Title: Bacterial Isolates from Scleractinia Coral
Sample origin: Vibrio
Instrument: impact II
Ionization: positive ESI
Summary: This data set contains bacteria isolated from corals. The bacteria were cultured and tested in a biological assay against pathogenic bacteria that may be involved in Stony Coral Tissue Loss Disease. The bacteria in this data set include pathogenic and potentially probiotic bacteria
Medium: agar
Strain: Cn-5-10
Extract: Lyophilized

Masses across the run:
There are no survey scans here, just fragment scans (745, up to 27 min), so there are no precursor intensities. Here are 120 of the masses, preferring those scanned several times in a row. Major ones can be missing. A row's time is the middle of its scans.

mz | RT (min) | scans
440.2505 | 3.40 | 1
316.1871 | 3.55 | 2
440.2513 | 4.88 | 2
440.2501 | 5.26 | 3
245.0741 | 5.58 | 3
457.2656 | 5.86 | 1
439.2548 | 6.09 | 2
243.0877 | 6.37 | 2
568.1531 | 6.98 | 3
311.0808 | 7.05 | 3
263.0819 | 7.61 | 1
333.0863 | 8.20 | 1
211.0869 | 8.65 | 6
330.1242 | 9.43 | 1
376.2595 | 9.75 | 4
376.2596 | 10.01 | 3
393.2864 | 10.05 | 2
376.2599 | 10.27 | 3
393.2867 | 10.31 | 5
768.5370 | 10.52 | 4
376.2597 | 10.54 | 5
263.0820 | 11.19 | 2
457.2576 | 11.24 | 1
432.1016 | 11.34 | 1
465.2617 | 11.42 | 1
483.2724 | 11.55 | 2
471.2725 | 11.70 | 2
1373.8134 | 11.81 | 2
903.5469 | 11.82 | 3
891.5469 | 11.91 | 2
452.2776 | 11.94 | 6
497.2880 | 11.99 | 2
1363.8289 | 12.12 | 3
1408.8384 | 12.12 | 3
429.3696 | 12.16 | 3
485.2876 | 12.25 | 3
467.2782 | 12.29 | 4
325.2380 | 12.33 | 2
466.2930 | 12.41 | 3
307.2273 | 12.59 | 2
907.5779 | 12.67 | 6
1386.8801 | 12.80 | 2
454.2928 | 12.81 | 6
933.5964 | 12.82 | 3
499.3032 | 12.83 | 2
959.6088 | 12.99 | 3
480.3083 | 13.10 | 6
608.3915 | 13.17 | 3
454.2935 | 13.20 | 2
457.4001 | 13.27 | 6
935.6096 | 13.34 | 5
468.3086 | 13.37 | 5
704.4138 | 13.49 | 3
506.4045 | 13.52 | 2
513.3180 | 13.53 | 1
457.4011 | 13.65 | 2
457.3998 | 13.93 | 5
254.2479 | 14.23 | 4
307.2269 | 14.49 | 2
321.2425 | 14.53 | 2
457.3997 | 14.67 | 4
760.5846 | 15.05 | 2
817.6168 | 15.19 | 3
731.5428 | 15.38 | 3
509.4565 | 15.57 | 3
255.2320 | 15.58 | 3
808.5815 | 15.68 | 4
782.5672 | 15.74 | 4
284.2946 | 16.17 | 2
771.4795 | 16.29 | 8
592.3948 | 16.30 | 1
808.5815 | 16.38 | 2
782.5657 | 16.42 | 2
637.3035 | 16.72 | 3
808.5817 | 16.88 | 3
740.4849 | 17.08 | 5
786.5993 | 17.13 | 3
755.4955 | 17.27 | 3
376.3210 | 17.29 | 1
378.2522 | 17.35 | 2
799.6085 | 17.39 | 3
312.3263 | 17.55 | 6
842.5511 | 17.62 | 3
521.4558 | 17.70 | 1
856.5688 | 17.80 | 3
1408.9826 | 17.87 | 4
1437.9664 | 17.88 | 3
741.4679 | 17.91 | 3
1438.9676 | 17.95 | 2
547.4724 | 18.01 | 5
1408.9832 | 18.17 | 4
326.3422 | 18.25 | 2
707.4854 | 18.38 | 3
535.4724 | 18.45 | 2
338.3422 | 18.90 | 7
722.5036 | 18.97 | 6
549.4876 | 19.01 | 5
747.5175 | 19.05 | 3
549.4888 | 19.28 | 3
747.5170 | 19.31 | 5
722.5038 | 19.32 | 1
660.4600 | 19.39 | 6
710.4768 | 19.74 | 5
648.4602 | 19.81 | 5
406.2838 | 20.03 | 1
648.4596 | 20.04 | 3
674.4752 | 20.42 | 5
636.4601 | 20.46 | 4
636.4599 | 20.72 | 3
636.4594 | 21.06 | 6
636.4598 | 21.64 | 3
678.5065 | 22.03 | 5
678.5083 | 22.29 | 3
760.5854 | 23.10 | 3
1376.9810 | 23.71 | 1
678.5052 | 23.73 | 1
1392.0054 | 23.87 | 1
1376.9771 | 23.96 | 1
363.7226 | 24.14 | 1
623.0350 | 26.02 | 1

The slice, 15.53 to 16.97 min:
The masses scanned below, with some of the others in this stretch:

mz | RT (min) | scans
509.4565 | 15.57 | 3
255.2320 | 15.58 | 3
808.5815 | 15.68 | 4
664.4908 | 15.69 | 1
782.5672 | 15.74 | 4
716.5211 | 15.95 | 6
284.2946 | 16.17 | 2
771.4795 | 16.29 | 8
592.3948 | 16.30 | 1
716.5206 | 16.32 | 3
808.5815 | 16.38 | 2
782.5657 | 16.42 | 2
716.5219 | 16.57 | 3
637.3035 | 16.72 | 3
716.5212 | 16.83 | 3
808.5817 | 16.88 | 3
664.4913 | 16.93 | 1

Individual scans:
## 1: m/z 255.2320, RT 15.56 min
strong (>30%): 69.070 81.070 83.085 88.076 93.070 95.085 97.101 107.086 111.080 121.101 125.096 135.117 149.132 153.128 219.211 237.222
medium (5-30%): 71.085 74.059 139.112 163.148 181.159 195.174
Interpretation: Ion formula C16H31O2+; adduct and structure open.
Fragment ions: 69.070: C5H9+ (loss of C11H22O2); 71.085: C5H11+ (loss of C11H20O2); 81.070: C6H9+ (loss of C10H22O2); 83.085: C6H11+ (loss of C10H20O2); 93.070: C7H9+; 95.085: C7H11+ (loss of C9H20O2); 97.101: C7H13+ (loss of C9H18O2); 107.086: C8H11+; 111.080: C7H11O+ (loss of C9H20O); 121.101: C9H13+; 125.096: C8H13O+ (loss of C8H18O); 135.117: C10H15+; 139.112: C9H15O+ (loss of C7H16O); 153.128: C10H17O+ (loss of C6H14O); 181.159: C12H21O+ (loss of C4H10O); 195.174: C13H23O+ (loss of C3H8O); 219.211: C16H27+ (loss of 2 H2O); 237.222: C16H29O+ (loss of H2O)

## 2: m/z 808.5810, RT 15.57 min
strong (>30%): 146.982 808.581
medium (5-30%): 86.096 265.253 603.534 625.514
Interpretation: C44H84NNaO8P+; most likely C44H84NO8P as [M+Na]+. No structure assigned.
Fragment ions: 86.096: C5H12N+; 146.982: C2H5NaO4P+; 265.253: C18H33O+; 808.581: C44H84NNaO8P+ (precursor)

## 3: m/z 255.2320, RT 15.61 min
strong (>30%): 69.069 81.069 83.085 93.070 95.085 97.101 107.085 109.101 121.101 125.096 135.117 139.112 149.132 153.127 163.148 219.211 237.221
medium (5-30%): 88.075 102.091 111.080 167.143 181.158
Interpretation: Ion formula C16H31O2+; adduct and structure open.
Fragment ions: 69.069: C5H9+ (loss of C11H22O2); 81.069: C6H9+ (loss of C10H22O2); 83.085: C6H11+ (loss of C10H20O2); 93.070: C7H9+; 95.085: C7H11+ (loss of C9H20O2); 97.101: C7H13+ (loss of C9H18O2); 107.085: C8H11+; 109.101: C8H13+ (loss of C8H18O2); 111.080: C7H11O+ (loss of C9H20O); 121.101: C9H13+; 125.096: C8H13O+ (loss of C8H18O); 135.117: C10H15+; 139.112: C9H15O+ (loss of C7H16O); 153.127: C10H17O+ (loss of C6H14O); 167.143: C11H19O+ (loss of C5H12O); 181.158: C12H21O+ (loss of C4H10O); 219.211: C16H27+ (loss of 2 H2O); 237.221: C16H29O+ (loss of H2O)

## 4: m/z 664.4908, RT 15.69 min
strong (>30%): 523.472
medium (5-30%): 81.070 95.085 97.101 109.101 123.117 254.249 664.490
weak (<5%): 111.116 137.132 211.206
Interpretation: PE 30:0, C35H70NO8P, [M+H]+; phosphatidylethanolamine by its class-specific fragments.
Fragment ions: 81.070: C6H9+; 95.085: C7H11+; 97.101: C7H13+; 109.101: C8H13+; 111.116: C8H15+; 123.117: C9H15+; 137.132: C10H17+; 211.206: C14H27O+; 523.472: C33H63O4+ (loss of C2H8NO4P); 664.490: C35H71NO8P+ (precursor)

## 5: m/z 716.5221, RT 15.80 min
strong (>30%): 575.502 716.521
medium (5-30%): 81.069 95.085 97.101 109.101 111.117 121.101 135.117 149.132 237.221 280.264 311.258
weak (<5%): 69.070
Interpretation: Fragments are those of a phosphatidylethanolamine. Mass fits PE 34:2, C39H74NO8P, as [M+H]+. Only the total of carbons and double bonds is known.
Fragment ions: 69.070: C5H9+; 81.069: C6H9+; 95.085: C7H11+; 97.101: C7H13+; 109.101: C8H13+; 111.117: C8H15+; 121.101: C9H13+; 135.117: C10H15+; 149.132: C11H17+; 237.221: C16H29O+; 280.264: C18H34NO+; 311.258: C19H35O3+; 575.502: C37H67O4+ (loss of C2H8NO4P); 716.521: C39H75NO8P+ (precursor)

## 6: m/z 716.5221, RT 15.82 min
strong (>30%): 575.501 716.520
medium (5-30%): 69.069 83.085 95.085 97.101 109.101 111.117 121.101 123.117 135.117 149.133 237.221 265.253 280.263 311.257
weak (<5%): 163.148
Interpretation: [M+H]+ of PE 34:2, C39H74NO8P (rule-based lipid annotation). Sum composition; the individual chains are not resolved.
Fragment ions: 69.069: C5H9+; 83.085: C6H11+; 95.085: C7H11+; 97.101: C7H13+; 109.101: C8H13+; 111.117: C8H15+; 121.101: C9H13+; 123.117: C9H15+; 135.117: C10H15+; 149.133: C11H17+; 163.148: C12H19+; 237.221: C16H29O+; 265.253: C18H33O+; 280.263: C18H34NO+; 311.257: C19H35O3+; 575.501: C37H67O4+ (loss of C2H8NO4P); 716.520: C39H75NO8P+ (precursor)

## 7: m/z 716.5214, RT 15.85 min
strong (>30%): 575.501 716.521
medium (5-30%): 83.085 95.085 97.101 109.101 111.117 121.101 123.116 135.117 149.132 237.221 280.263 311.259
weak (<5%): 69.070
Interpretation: Lipid: PE 34:2 (C39H74NO8P, [M+H]+).
Fragment ions: 69.070: C5H9+; 83.085: C6H11+; 95.085: C7H11+; 97.101: C7H13+; 109.101: C8H13+; 111.117: C8H15+; 121.101: C9H13+; 123.116: C9H15+; 135.117: C10H15+; 149.132: C11H17+; 237.221: C16H29O+; 280.263: C18H34NO+; 311.259: C19H35O3+; 575.501: C37H67O4+ (loss of C2H8NO4P); 716.521: C39H75NO8P+ (precursor)

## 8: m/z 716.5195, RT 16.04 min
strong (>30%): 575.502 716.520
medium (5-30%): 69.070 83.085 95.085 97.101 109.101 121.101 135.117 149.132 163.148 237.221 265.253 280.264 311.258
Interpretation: PE 34:2, C39H74NO8P, [M+H]+; phosphatidylethanolamine by its class-specific fragments.
Fragment ions: 69.070: C5H9+; 83.085: C6H11+; 95.085: C7H11+; 97.101: C7H13+; 109.101: C8H13+; 121.101: C9H13+; 135.117: C10H15+; 149.132: C11H17+; 163.148: C12H19+; 237.221: C16H29O+; 265.253: C18H33O+; 280.264: C18H34NO+; 311.258: C19H35O3+; 575.502: C37H67O4+ (loss of C2H8NO4P); 716.520: C39H75NO8P+ (precursor)

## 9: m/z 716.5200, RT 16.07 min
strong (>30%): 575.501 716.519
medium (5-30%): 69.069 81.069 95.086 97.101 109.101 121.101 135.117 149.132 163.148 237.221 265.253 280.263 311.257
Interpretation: PE 34:2, C39H74NO8P, [M+H]+; phosphatidylethanolamine by its class-specific fragments. Sum composition; the individual chains are not resolved.
Fragment ions: 69.069: C5H9+; 81.069: C6H9+; 95.086: C7H11+; 97.101: C7H13+; 109.101: C8H13+; 121.101: C9H13+; 135.117: C10H15+; 149.132: C11H17+; 163.148: C12H19+; 237.221: C16H29O+; 265.253: C18H33O+; 280.263: C18H34NO+; 716.519: C39H75NO8P+ (precursor)

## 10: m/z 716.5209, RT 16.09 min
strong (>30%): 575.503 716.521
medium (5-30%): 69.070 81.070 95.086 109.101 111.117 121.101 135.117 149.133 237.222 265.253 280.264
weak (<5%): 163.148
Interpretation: [M+H]+ of PE 34:2, C39H74NO8P (rule-based lipid annotation). Sum composition; the individual chains are not resolved.
Fragment ions: 69.070: C5H9+; 81.070: C6H9+; 95.086: C7H11+; 109.101: C8H13+; 111.117: C8H15+; 121.101: C9H13+; 135.117: C10H15+; 149.133: C11H17+; 163.148: C12H19+; 237.222: C16H29O+; 265.253: C18H33O+; 280.264: C18H34NO+; 575.503: C37H67O4+ (loss of C2H8NO4P); 716.521: C39H75NO8P+ (precursor)

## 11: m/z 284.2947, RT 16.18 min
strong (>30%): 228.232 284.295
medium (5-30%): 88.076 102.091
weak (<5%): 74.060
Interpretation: C18H38NO+; most likely C18H37NO as [M+H]+. No structure assigned.
Possible structures for C18H37NO [M+H]+ (probability): N-butyltetradecanamide, CCCCCCCCCCCCCC(=O)NCCCC, p=0.09; N-(2-methylpropyl)tetradecanamide, CCCCCCCCCCCCCC(=O)NCC(C)C (in silico), p=0.05; something else, p=0.86
Fragment ions: 74.060: C3H8NO+; 88.076: C4H10NO+ (loss of C14H28); 102.091: C5H12NO+ (loss of C13H26); 228.232: C14H30NO+ (loss of C4H8); 284.295: C18H38NO+ (precursor)

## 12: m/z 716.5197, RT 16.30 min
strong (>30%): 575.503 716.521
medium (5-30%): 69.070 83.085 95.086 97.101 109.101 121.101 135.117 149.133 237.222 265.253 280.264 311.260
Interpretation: Lipid: PE 34:2 (C39H74NO8P, [M+H]+).
Fragment ions: 69.070: C5H9+; 83.085: C6H11+; 95.086: C7H11+; 97.101: C7H13+; 109.101: C8H13+; 121.101: C9H13+; 135.117: C10H15+; 149.133: C11H17+; 237.222: C16H29O+; 265.253: C18H33O+; 280.264: C18H34NO+; 575.503: C37H67O4+ (loss of C2H8NO4P); 716.521: C39H75NO8P+ (precursor)

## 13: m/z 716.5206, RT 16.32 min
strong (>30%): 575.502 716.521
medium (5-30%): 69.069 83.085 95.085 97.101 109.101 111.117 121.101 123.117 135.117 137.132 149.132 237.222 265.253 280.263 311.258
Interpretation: Fragments are those of a phosphatidylethanolamine. Mass fits PE 34:2, C39H74NO8P, as [M+H]+.
Fragment ions: 69.069: C5H9+; 83.085: C6H11+; 95.085: C7H11+; 97.101: C7H13+; 109.101: C8H13+; 111.117: C8H15+; 121.101: C9H13+; 123.117: C9H15+; 135.117: C10H15+; 137.132: C10H17+; 149.132: C11H17+; 237.222: C16H29O+; 265.253: C18H33O+; 280.263: C18H34NO+; 311.258: C19H35O3+; 575.502: C37H67O4+ (loss of C2H8NO4P); 716.521: C39H75NO8P+ (precursor)

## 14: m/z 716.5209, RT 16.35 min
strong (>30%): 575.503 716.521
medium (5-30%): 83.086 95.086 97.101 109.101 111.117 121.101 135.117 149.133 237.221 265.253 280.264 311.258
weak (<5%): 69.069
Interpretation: Level 3: PE 34:2 | C39H74NO8P | [M+H]+. Only the total of carbons and double bonds is known.
Fragment ions: 69.069: C5H9+; 83.086: C6H11+; 95.086: C7H11+; 97.101: C7H13+; 109.101: C8H13+; 111.117: C8H15+; 121.101: C9H13+; 135.117: C10H15+; 149.133: C11H17+; 237.221: C16H29O+; 265.253: C18H33O+; 280.264: C18H34NO+; 311.258: C19H35O3+; 575.503: C37H67O4+ (loss of C2H8NO4P); 716.521: C39H75NO8P+ (precursor)

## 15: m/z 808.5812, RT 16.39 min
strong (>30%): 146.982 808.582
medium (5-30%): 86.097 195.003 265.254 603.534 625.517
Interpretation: C44H84NNaO8P+; most likely C44H84NO8P as [M+Na]+. No structure assigned. Class: Glycerophospholipids.
Fragment ions: 86.097: C5H12N+; 146.982: C2H5NaO4P+; 195.003: C3H9NaO6P+; 265.254: C18H33O+; 808.582: C44H84NNaO8P+ (precursor)

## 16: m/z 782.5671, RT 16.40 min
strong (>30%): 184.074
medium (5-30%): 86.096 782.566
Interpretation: C44H81NO8P+; most likely C44H80NO8P as [M+H]+. No structure assigned.
Fragment ions: 86.096: C5H12N+; 184.074: C5H15NO4P+; 782.566: C44H81NO8P+ (precursor)

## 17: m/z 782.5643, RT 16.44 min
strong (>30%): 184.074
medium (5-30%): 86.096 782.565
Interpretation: Tentative composition C42H82NNaO8P+. This ion alone may not settle the call.
Fragment ions: 86.096: C5H12N+; 782.565: C42H82NNaO8P+ (precursor)

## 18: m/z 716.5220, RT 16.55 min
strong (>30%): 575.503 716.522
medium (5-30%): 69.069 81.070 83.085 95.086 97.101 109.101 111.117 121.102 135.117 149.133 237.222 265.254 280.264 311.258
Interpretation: Lipid: PE 34:2 (C39H74NO8P, [M+H]+).
Fragment ions: 69.069: C5H9+; 81.070: C6H9+; 83.085: C6H11+; 95.086: C7H11+; 97.101: C7H13+; 109.101: C8H13+; 111.117: C8H15+; 121.102: C9H13+; 135.117: C10H15+; 149.133: C11H17+; 237.222: C16H29O+; 265.254: C18H33O+; 280.264: C18H34NO+; 311.258: C19H35O3+; 575.503: C37H67O4+ (loss of C2H8NO4P); 716.522: C39H75NO8P+ (precursor)

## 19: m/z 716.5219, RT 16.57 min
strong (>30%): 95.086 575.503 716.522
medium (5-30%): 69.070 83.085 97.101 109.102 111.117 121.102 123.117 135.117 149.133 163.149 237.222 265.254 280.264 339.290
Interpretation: [M+H]+ of PE 34:2, C39H74NO8P (rule-based lipid annotation). Only the total of carbons and double bonds is known.
Fragment ions: 69.070: C5H9+; 83.085: C6H11+; 95.086: C7H11+; 97.101: C7H13+; 109.102: C8H13+; 111.117: C8H15+; 121.102: C9H13+; 123.117: C9H15+; 135.117: C10H15+; 149.133: C11H17+; 163.149: C12H19+; 237.222: C16H29O+; 265.254: C18H33O+; 280.264: C18H34NO+; 339.290: C21H39O3+; 575.503: C37H67O4+ (loss of C2H8NO4P); 716.522: C39H75NO8P+ (precursor)

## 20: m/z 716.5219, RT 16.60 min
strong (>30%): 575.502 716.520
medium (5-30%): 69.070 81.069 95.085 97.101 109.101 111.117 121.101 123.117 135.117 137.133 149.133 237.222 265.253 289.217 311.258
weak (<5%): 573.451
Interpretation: Fragments are those of a phosphatidylethanolamine. Mass fits PE 34:2, C39H74NO8P, as [M+H]+. Sum composition; the individual chains are not resolved.
Fragment ions: 69.070: C5H9+; 81.069: C6H9+; 95.085: C7H11+; 97.101: C7H13+; 109.101: C8H13+; 111.117: C8H15+; 121.101: C9H13+; 123.117: C9H15+; 135.117: C10H15+; 137.133: C10H17+; 149.133: C11H17+; 237.222: C16H29O+; 265.253: C18H33O+; 289.217: C19H29O2+; 311.258: C19H35O3+; 573.451: C36H61O5+; 575.502: C37H67O4+ (loss of C2H8NO4P); 716.520: C39H75NO8P+ (precursor)

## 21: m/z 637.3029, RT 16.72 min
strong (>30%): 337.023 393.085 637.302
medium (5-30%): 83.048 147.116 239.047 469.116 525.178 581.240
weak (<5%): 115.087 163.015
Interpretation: [M+H]+ of C33H50O8P2; best candidate, uncertain: CC(C)(C)c1ccc(OP2(=O)OCC3(CO2)COP(=O)(Oc2ccc(C(C)(C)C)cc2C(C)(C)C)OC3)c(C(C)(C)C)c1.
Possible structures for C33H50O8P2 [M+H]+ (probability): CC(C)(C)c1ccc(OP2(=O)OCC3(CO2)COP(=O)(Oc2ccc(C(C)(C)C)cc2C(C)(C)C)OC3)c(C(C)(C)C)c1, p=0.64; something else, p=0.36
Fragment ions: 83.048: C5H7O+; 147.116: C11H15+; 163.015: C5H8O4P+; 239.047: C11H12O4P+; 337.023: C11H15O8P2+; 393.085: C15H23O8P2+; 469.116: C21H27O8P2+ (loss of C12H24); 525.178: C25H35O8P2+ (loss of C8H16); 637.302: C33H51O8P2+ (precursor)

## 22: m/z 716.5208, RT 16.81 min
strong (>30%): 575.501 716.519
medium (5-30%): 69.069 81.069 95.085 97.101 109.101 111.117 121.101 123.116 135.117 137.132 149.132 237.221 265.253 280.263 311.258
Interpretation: Level 3: PE 34:2 | C39H74NO8P | [M+H]+.
Fragment ions: 69.069: C5H9+; 81.069: C6H9+; 95.085: C7H11+; 97.101: C7H13+; 109.101: C8H13+; 111.117: C8H15+; 121.101: C9H13+; 123.116: C9H15+; 135.117: C10H15+; 137.132: C10H17+; 149.132: C11H17+; 237.221: C16H29O+; 265.253: C18H33O+; 280.263: C18H34NO+; 311.258: C19H35O3+; 575.501: C37H67O4+ (loss of C2H8NO4P); 716.519: C39H75NO8P+ (precursor)

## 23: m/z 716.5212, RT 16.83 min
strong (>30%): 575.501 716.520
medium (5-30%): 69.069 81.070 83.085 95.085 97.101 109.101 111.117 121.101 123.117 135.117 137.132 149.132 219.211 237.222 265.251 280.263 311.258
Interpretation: Level 3: PE 34:2 | C39H74NO8P | [M+H]+.
Fragment ions: 69.069: C5H9+; 81.070: C6H9+; 83.085: C6H11+; 95.085: C7H11+; 97.101: C7H13+; 109.101: C8H13+; 111.117: C8H15+; 121.101: C9H13+; 123.117: C9H15+; 135.117: C10H15+; 137.132: C10H17+; 149.132: C11H17+; 219.211: C16H27+; 237.222: C16H29O+; 280.263: C18H34NO+; 311.258: C19H35O3+; 575.501: C37H67O4+ (loss of C2H8NO4P); 716.520: C39H75NO8P+ (precursor)

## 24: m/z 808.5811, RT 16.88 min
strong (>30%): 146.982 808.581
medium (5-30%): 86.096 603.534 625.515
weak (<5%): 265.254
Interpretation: C44H84NNaO8P+; most likely C44H84NO8P as [M+Na]+. No structure assigned.
Fragment ions: 86.096: C5H12N+; 146.982: C2H5NaO4P+; 265.254: C18H33O+; 808.581: C44H84NNaO8P+ (precursor)

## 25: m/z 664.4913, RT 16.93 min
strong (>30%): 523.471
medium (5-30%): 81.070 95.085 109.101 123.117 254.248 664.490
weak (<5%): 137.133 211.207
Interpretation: PE 30:0, C35H70NO8P, [M+H]+; phosphatidylethanolamine by its class-specific fragments. Sum composition; the individual chains are not resolved.
Fragment ions: 81.070: C6H9+; 95.085: C7H11+; 109.101: C8H13+; 123.117: C9H15+; 137.133: C10H17+; 254.248: C16H32NO+; 523.471: C33H63O4+ (loss of C2H8NO4P); 664.490: C35H71NO8P+ (precursor)

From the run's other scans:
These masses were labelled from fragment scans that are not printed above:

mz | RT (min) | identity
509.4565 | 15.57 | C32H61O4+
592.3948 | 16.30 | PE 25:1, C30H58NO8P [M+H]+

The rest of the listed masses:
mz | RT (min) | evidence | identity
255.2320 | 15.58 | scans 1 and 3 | C16H31O2+
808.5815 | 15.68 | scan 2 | probably C44H84NO8P [M+Na]+
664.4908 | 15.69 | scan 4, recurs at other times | PE 30:0, C35H70NO8P [M+H]+ (perhaps background, or a peak's tail)
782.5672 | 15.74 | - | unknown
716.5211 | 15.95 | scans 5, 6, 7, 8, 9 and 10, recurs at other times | PE 34:2, C39H74NO8P [M+H]+ (perhaps background, or a peak's tail)
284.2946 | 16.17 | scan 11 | probably C18H37NO [M+H]+
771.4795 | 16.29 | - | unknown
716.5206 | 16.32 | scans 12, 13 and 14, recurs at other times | PE 34:2, C39H74NO8P [M+H]+ (perhaps background, or a peak's tail)
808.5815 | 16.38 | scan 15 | probably C44H84NO8P [M+Na]+
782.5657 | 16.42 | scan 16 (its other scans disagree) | probably C44H80NO8P [M+H]+
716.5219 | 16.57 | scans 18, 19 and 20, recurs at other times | PE 34:2, C39H74NO8P [M+H]+ (perhaps background, or a peak's tail)
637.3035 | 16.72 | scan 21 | tentatively CC(C)(C)c1ccc(OP2(=O)OCC3(CO2)COP(=O)(Oc2ccc(C(C)(C)C)cc2C(C)(C)C)OC3)c(C(C)(C)C)c1, C33H50O8P2 [M+H]+, usually a lab contaminant
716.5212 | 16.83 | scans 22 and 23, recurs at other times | PE 34:2, C39H74NO8P [M+H]+ (perhaps background, or a peak's tail)
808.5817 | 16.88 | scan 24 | probably C44H84NO8P [M+Na]+
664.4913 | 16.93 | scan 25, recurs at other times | PE 30:0, C35H70NO8P [M+H]+ (perhaps background, or a peak's tail)